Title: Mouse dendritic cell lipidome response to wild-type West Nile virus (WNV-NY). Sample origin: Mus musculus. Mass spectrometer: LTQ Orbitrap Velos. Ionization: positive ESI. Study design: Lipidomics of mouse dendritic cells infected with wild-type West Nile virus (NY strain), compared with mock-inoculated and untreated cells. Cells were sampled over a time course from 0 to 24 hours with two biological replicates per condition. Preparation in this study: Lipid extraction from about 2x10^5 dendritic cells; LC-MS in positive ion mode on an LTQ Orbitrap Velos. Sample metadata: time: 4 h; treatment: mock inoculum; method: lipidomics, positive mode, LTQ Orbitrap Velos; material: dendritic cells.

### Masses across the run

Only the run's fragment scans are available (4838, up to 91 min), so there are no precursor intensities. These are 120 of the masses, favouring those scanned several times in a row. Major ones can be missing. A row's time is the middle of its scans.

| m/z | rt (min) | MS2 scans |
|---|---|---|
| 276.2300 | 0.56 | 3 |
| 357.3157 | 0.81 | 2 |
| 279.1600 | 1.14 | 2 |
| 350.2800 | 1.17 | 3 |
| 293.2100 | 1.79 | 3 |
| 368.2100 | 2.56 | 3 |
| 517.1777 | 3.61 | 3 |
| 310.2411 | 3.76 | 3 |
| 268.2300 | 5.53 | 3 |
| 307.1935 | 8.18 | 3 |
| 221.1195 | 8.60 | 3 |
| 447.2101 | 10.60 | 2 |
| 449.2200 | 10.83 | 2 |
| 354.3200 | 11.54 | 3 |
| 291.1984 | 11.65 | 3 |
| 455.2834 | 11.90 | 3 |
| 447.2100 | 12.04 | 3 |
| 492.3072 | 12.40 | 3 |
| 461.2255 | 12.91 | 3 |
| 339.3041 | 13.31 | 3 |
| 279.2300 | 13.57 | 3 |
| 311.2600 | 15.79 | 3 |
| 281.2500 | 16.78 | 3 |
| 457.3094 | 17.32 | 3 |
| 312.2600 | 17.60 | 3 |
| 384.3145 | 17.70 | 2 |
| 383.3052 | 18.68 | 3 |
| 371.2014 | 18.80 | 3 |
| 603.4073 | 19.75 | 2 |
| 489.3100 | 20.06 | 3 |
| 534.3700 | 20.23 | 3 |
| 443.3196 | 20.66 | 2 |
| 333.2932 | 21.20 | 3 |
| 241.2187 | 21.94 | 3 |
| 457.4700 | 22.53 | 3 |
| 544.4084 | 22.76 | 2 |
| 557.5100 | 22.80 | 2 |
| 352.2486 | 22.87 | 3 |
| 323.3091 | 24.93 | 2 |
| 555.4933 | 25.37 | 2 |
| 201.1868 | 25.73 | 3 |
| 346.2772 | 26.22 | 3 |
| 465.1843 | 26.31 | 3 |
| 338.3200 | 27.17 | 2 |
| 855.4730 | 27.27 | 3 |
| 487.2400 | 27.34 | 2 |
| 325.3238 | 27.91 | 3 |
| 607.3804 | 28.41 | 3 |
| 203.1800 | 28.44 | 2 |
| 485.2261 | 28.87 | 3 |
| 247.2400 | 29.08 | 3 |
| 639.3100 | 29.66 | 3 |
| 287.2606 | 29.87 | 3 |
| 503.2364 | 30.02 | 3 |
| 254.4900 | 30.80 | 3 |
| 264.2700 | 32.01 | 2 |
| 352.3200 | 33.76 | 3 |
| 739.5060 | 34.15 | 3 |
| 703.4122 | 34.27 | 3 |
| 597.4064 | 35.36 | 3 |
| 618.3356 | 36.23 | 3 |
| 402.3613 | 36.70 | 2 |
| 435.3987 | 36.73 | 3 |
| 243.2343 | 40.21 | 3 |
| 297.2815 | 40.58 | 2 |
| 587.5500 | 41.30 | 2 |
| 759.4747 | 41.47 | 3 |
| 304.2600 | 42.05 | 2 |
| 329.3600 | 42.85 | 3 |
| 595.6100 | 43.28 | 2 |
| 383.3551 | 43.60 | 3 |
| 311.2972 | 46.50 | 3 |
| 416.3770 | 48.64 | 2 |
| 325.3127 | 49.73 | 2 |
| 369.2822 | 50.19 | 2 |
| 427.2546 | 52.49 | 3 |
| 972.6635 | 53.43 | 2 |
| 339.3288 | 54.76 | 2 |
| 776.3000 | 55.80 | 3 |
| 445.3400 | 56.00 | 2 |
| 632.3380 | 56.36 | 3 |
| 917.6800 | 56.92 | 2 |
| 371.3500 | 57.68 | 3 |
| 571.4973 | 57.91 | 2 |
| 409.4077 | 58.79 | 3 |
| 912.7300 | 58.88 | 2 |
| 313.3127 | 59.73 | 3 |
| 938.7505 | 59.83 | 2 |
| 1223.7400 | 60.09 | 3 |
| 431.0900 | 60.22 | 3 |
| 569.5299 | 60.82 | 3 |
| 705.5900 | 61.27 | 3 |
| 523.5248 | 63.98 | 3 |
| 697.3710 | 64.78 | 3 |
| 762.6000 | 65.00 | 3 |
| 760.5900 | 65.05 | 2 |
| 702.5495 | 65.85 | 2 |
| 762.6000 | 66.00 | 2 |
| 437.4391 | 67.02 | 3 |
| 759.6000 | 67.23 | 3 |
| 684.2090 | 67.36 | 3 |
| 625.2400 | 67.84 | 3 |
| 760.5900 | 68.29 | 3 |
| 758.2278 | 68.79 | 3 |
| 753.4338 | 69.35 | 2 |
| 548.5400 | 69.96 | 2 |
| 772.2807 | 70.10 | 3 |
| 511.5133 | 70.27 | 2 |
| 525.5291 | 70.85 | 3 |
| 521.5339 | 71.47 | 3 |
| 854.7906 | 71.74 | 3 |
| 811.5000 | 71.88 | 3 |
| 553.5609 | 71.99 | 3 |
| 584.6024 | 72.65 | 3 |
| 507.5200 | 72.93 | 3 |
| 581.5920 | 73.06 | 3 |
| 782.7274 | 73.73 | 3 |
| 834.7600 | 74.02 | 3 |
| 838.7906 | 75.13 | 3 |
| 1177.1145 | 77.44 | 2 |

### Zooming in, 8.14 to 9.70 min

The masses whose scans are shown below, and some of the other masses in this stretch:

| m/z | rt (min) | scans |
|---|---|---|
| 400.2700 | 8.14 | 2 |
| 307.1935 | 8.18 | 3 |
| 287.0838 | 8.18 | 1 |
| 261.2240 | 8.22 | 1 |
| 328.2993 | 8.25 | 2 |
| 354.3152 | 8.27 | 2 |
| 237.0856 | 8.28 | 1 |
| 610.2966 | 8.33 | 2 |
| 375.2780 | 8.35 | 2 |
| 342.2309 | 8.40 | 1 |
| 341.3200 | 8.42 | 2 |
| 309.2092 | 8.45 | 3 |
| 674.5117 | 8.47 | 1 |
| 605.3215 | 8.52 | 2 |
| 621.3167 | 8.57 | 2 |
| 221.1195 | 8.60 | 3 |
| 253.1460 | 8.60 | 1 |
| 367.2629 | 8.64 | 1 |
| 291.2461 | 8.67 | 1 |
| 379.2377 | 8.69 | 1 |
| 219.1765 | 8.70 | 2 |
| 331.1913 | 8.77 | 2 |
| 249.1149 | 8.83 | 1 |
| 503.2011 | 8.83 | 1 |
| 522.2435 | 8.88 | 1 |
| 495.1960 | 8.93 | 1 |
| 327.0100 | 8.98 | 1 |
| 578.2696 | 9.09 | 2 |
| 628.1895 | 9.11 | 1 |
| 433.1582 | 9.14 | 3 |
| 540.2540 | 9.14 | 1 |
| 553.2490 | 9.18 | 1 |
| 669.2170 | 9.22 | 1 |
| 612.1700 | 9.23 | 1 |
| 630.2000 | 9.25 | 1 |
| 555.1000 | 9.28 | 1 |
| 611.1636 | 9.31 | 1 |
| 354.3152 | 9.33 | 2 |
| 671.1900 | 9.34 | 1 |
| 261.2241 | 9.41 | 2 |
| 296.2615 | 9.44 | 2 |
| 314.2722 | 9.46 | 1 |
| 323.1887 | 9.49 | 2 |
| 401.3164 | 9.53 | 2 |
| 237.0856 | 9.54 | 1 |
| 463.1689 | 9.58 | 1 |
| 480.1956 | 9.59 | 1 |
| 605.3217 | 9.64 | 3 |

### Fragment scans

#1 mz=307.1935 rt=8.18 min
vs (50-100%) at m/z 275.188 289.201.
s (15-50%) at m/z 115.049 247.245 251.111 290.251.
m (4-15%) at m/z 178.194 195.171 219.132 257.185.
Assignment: Composition C18H27O4+; not identified further. This scan alone may not settle the call. Much of the strong signal is not assigned to this ion.

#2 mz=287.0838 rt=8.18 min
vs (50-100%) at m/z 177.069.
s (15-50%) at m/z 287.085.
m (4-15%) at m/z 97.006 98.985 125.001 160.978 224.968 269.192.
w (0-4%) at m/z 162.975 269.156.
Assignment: Best ion formula, uncertain: C9H21O6P2+. Estimated probability 0.67.
Annotated peaks: m/z 287.085 precursor; m/z 177.069 C7H14O3P+; m/z 160.978 CH7O5P2+; m/z 97.006 CH6O3P+
Structure candidates for C9H20O6P2 [M+H]+, most likely first: CCC1(COP(C)(=O)OC)COP(C)(=O)OC1: 47%; none of these: 53%

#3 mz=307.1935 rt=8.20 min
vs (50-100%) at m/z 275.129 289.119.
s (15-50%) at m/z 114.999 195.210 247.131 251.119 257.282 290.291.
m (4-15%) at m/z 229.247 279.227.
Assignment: Composition C18H27O4+; not identified further. This scan alone may not settle the call. Much of the strong signal is not assigned to this ion.

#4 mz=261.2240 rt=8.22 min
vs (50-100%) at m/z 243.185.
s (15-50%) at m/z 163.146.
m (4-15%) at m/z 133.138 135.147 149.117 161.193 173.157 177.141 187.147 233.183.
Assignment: Composition C18H29O+; not identified further. This scan alone may not settle the call. Much of the strong signal is not assigned to this ion.

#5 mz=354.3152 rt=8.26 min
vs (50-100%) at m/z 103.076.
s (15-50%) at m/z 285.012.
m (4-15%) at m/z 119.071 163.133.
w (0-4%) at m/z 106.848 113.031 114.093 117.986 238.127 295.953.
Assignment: Fragments with one fitting formula: 119.071 C5H11O3+, 103.076 C5H11O2+.

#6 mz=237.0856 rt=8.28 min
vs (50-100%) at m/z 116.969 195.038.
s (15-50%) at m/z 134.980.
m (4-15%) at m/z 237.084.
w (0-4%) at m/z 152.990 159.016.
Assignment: Probably not a sample metabolite as such: calcium adduct ion, CaC8H21O3S+. Estimated probability 0.93.

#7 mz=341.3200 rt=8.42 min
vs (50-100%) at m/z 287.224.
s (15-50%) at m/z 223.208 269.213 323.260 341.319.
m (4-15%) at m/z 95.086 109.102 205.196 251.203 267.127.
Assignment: Fragments with one fitting formula: 109.102 C8H13+, 95.086 C7H11+.

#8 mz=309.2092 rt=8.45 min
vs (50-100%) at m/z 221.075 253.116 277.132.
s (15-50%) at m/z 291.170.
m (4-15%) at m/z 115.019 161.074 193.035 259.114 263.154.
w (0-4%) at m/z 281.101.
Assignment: Composition C18H29O4+; not identified further. This scan alone may not settle the call. Much of the strong signal is not assigned to this ion.

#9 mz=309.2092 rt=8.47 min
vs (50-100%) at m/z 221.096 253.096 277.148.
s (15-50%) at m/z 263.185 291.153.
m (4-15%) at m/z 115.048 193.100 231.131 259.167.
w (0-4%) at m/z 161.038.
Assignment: Composition C18H29O4+; not identified further. This scan alone may not settle the call. Much of the strong signal is not assigned to this ion.

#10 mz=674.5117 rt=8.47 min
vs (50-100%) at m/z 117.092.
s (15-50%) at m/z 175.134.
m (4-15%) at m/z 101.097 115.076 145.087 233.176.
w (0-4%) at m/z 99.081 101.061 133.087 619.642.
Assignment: [M+NH4]+ of C33H68O12, probably PPG (11), CC(O)COC(C)COC(C)COC(C)COC(C)COC(C)COC(C)COC(C)COC(C)COC(C)COC(C)CO. Estimated probability 0.70. Class: Organooxygen compounds.
Annotated peaks: m/z 233.176 C12H25O4+; m/z 175.134 C9H19O3+; m/z 145.087 C7H13O3+; m/z 117.092 C6H13O2+; m/z 115.076 C6H11O2+; m/z 101.097 C6H13O+
Structure candidates for C33H68O12 [M+NH4]+, most likely first: PPG (11), CC(O)COC(C)COC(C)COC(C)COC(C)COC(C)COC(C)COC(C)COC(C)COC(C)COC(C)CO: 70%; none of these: 30%

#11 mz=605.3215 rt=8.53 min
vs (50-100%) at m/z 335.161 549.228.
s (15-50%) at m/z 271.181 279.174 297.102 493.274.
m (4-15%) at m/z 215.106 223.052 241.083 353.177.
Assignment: Composition C33H51O6P2+; not identified further. This scan alone may not settle the call.

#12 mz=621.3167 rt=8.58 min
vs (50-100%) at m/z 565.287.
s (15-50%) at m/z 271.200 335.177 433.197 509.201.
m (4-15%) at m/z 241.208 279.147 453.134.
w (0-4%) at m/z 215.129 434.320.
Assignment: Ion C33H51O7P2+, likely [M+H]+ of C33H50O7P2; structure open. Estimated probability 0.89. Class: Benzene and substituted derivatives. This scan alone may not settle the call.
Annotated peaks: m/z 565.287 C30H47O6P2+ (C3H4O lost); m/z 335.177 C12H33O6P2+
Structure candidates for C33H50O7P2 [M+H]+, most likely first: CC(C)(C)c1ccc(OP2OCC3(CO2)COP(=O)(Oc2ccc(C(C)(C)C)cc2C(C)(C)C)OC3)c(C(C)(C)C)c1: 29%; CC(C)(C)c1ccc(OP2(=O)OCC3(CO2)COP(=O)(c2ccc(C(C)(C)C)cc2C(C)(C)C)OC3)c(C(C)(C)C)c1 (in silico): 3%; none of these: 68%

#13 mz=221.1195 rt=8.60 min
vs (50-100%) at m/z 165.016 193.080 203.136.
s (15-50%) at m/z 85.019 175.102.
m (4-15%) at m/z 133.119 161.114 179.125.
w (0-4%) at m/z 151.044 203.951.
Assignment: Composition C13H17O3+; not identified further. This scan alone may not settle the call. Much of the strong signal is not assigned to this ion.

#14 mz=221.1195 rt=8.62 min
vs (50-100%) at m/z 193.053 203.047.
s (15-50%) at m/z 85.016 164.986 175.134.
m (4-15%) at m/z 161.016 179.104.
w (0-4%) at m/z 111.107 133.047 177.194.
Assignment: Composition C13H17O3+; not identified further. This scan alone may not settle the call. Much of the strong signal is not assigned to this ion.

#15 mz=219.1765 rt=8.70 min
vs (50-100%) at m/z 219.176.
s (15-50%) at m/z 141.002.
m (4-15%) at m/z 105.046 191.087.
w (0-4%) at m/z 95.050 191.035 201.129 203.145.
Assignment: Best ion formula, uncertain: C15H23O+.

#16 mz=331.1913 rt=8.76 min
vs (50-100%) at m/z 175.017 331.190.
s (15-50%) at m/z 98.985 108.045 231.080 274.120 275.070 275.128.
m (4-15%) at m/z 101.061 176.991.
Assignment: Best ion formula, uncertain: C18H28NaO4+.

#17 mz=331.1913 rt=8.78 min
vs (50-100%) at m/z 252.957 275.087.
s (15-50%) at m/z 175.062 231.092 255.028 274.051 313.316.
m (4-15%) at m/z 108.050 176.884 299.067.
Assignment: Best ion formula, uncertain: C18H28NaO4+. Another ion of the same compound would help confirm this. Much of the strong signal is not assigned to this ion.

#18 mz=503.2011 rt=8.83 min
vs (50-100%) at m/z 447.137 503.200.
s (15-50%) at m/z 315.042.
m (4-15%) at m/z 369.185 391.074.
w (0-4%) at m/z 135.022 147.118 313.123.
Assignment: Precursor loses C4H8 to 447.137. Tentative formulas, best first: C23H37O8P2+ 0.14.

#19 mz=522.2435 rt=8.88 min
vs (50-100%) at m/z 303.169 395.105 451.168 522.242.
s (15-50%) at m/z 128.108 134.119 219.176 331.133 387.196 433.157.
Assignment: Fragments with one fitting formula: 134.119 C6H16NO2+, 128.108 C7H14NO+.

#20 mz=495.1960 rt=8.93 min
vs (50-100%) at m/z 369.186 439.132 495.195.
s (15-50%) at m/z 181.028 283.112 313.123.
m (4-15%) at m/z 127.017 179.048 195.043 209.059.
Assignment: Precursor loses C4H8 to 439.132. Tentative formulas, best first: C21H37O9P2+ 0.56. If right, neutral C21H36O9P2, [M+H]+. Assuming C21H37O9P2+: fragments: 439.132 C17H29O9P2+, 369.186 C19H30O5P+, 313.123 C15H22O5P+, 283.112 C14H20O4P+, 209.059 C7H14O5P+, 195.043 C6H12O5P+, 181.028 C5H10O5P+, 179.048 C6H12O4P+, 127.017 C2H8O4P+.

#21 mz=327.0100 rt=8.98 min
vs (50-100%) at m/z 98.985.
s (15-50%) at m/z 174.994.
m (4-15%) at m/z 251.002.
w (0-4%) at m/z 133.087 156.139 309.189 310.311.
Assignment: Best ion formula, uncertain: C9H19Cl3O4P+.

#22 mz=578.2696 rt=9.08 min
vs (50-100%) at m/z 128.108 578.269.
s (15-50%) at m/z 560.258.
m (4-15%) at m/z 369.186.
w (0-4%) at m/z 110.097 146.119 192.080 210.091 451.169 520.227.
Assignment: Precursor loses H2O to 560.258. Tentative formulas, best first: C35H36N3O5+ 0.66. If right, neutral C35H35N3O5, [M+H]+. Assuming C35H36N3O5+: fragment formulas: 560.258 C35H34N3O4+, 520.227 C32H30N3O4+, 128.108 C7H14NO+, 110.097 C7H12N+.

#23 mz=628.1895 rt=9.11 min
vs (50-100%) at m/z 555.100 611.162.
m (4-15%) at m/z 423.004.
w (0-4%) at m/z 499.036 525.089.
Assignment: Precursor loses NH3 to 611.162. Tentative formulas, best first: C25H35NNaO16+ 0.42; C22H34N3O18+ 0.34; C20H39NO19P+ 0.14.

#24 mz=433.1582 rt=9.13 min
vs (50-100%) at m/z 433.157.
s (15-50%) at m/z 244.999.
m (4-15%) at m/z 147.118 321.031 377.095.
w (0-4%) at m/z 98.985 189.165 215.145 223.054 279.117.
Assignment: Precursor loses C4H8 to 377.095. Fragments with one fitting formula: 147.118 C11H15+.

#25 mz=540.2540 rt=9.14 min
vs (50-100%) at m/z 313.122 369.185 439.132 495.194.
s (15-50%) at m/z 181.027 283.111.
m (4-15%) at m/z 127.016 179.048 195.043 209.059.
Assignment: Precursor loses C2H7N to 495.194. Tentative formulas, best first: C23H44NO9P2+ 0.19.

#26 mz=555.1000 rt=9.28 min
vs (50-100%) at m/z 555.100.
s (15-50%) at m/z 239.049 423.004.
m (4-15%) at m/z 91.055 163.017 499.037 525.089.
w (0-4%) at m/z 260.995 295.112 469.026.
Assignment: Precursor loses CH2O to 525.089, C4H8 to 499.037. Fragments with one fitting formula: 91.055 C7H7+. Possible markers: 91.055 (benzyl or tropylium).

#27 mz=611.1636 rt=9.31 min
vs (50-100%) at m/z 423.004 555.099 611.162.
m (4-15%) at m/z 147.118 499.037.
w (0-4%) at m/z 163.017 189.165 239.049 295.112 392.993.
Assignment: Precursor loses C4H8 to 555.099. Tentative formulas, best first: C25H32NaO16+ 0.86. If right, neutral C25H32O16, [M+Na]+. Assuming C25H32NaO16+: assigned ions: 555.099 C21H24NaO16+, 499.037 C17H16NaO16+, 423.004 C11H12NaO16+, 392.993 C10H10NaO15+, 147.118 C11H15+.

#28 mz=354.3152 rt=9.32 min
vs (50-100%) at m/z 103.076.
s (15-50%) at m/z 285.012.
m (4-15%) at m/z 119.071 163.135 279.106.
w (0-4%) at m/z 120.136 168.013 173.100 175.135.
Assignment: Fragments with one fitting formula: 119.071 C5H11O3+, 103.076 C5H11O2+.

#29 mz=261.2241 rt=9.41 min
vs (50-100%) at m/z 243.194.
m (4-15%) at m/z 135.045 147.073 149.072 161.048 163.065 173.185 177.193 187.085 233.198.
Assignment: Composition C18H29O+; not identified further. This scan alone may not settle the call. Much of the strong signal is not assigned to this ion.

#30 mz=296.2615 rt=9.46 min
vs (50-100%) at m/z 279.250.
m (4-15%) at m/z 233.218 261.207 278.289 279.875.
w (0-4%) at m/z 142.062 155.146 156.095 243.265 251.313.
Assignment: Composition C18H34NO2+; not identified further. This scan alone may not settle the call. Much of the strong signal is not assigned to this ion.

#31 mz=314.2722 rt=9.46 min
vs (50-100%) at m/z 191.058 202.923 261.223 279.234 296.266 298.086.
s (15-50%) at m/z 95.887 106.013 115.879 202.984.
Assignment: Ion C18H36NO3+, likely [M+NH4]+ of C18H32O3; structure open.

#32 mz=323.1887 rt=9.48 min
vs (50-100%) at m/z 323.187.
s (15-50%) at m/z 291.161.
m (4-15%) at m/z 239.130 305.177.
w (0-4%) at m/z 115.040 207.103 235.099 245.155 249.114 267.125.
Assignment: Ion C18H27O5+, likely [M+H]+ of C18H26O5; structure open. This scan alone may not settle the call. Estimated probability 0.75.
Annotated peaks: m/z 323.187 precursor; m/z 305.177 C18H25O4+ (H2O lost); m/z 291.161 C17H23O4+ (CH4O lost); m/z 267.125 C14H19O5+ (C4H8 lost); m/z 249.114 C14H17O4+ (C4H10O lost); m/z 239.130 C13H19O4+ (C5H8O lost); m/z 235.099 C13H15O4+ (C5H12O lost); m/z 207.103 C12H15O3+; m/z 115.040 C5H7O3+

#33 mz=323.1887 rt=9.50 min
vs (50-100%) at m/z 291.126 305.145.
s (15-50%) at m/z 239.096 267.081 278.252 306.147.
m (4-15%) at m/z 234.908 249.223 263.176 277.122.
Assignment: Best ion formula, uncertain: C18H27O5+. This scan alone may not settle the call. Much of the strong signal is not assigned to this ion.

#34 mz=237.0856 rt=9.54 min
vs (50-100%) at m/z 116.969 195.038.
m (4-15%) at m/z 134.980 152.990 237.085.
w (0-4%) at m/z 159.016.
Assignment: Probably not a sample metabolite as such: calcium adduct ion, CaC8H21O3S+. Estimated probability 0.93.

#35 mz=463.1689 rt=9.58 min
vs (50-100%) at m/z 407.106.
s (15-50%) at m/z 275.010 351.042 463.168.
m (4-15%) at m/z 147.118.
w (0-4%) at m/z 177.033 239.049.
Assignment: Precursor loses C4H8 to 407.106. Tentative formulas, best first: C20H33O8P2+ 0.39.

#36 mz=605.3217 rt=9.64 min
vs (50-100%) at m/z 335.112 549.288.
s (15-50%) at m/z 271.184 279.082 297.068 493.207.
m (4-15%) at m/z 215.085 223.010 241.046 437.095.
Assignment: Composition C33H51O6P2+; not identified further. This scan alone may not settle the call.

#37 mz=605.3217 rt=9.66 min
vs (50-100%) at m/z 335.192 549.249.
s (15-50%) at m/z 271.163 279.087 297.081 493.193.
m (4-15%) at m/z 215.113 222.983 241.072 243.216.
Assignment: [M+H]+ of C33H50O6P2, probably Bis (2,4-di-tert-butylphenyl) pentaerythritol diphosphite, CC(C)(C)c1ccc(OP2OCC3(CO2)COP(Oc2ccc(C(C)(C)C)cc2C(C)(C)C)OC3)c(C(C)(C)C)c1. Estimated probability 0.73. Class: Benzene and substituted derivatives. This scan alone may not settle the call.
Annotated peaks: m/z 493.193 C25H35O6P2+; m/z 335.192 C16H33O3P2+
Structure candidates for C33H50O6P2 [M+H]+, most likely first: Bis (2,4-di-tert-butylphenyl) pentaerythritol diphosphite, CC(C)(C)c1ccc(OP2OCC3(CO2)COP(Oc2ccc(C(C)(C)C)cc2C(C)(C)C)OC3)c(C(C)(C)C)c1: 73%; none of these: 27%

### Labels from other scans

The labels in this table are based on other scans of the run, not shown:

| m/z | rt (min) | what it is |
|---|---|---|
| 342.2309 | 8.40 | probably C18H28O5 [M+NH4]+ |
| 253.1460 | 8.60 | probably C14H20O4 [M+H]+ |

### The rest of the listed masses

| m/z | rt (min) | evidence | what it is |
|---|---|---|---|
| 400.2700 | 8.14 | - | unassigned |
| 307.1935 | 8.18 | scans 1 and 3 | probably C18H27O4+ (the spectrum may be mixed) |
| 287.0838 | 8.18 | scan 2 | tentatively C9H21O6P2+ |
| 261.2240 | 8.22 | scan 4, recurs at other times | probably C18H29O+ (the spectrum may be mixed) (perhaps background, or a peak's tail) |
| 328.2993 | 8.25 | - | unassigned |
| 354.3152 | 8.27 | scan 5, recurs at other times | unassigned (perhaps background, or a peak's tail) |
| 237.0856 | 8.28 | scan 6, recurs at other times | probably a calcium adduct ion (perhaps background, or a peak's tail) |
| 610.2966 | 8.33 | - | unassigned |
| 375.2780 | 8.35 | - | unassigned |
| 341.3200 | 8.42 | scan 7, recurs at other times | unassigned (perhaps background, or a peak's tail) |
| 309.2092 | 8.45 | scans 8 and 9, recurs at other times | probably C18H29O4+ (the spectrum may be mixed) (perhaps background, or a peak's tail) |
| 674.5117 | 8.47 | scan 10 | likely PPG (11), C33H68O12 [M+NH4]+, usually a lab contaminant |
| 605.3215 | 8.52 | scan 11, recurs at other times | probably C33H51O6P2+ (perhaps background, or a peak's tail) |
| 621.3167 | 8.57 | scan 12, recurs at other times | probably C33H50O7P2 [M+H]+ (perhaps background, or a peak's tail) |
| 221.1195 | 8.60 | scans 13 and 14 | probably C13H17O3+ (the spectrum may be mixed) |
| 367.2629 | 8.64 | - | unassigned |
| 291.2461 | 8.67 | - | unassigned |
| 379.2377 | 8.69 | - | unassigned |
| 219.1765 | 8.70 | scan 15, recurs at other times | tentatively C15H23O+ (perhaps background, or a peak's tail) |
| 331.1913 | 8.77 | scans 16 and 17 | tentatively C18H28NaO4+ |
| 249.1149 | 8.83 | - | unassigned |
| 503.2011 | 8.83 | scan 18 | unassigned |
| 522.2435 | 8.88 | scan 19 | unassigned |
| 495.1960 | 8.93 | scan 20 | unassigned |
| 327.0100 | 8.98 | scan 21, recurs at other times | tentatively C9H19Cl3O4P+ (perhaps background, or a peak's tail) |
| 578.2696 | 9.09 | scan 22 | unassigned |
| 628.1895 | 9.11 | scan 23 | unassigned |
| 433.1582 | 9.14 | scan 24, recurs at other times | unassigned (perhaps background, or a peak's tail) |
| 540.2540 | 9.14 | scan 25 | unassigned |
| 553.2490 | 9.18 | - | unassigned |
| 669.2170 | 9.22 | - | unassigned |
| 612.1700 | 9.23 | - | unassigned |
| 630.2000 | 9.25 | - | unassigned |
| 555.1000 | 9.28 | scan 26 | unassigned |
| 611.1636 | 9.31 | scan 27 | unassigned |
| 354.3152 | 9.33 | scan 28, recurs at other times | unassigned (perhaps background, or a peak's tail) |
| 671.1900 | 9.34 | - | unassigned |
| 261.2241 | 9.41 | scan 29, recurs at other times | probably C18H29O+ (the spectrum may be mixed) (perhaps background, or a peak's tail) |
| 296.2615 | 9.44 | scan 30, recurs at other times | probably C18H34NO2+ (the spectrum may be mixed) (perhaps background, or a peak's tail) |
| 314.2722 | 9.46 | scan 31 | probably C18H32O3 [M+NH4]+ |
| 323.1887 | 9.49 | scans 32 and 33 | probably C18H26O5 [M+H]+ |
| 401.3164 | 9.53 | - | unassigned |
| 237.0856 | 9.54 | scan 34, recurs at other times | probably a calcium adduct ion (perhaps background, or a peak's tail) |
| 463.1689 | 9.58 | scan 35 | unassigned |
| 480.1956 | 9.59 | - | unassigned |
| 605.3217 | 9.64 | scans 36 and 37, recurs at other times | likely Bis (2,4-di-tert-butylphenyl) pentaerythritol diphosphite, C33H50O6P2 [M+H]+, usually a lab contaminant (perhaps background, or a peak's tail) |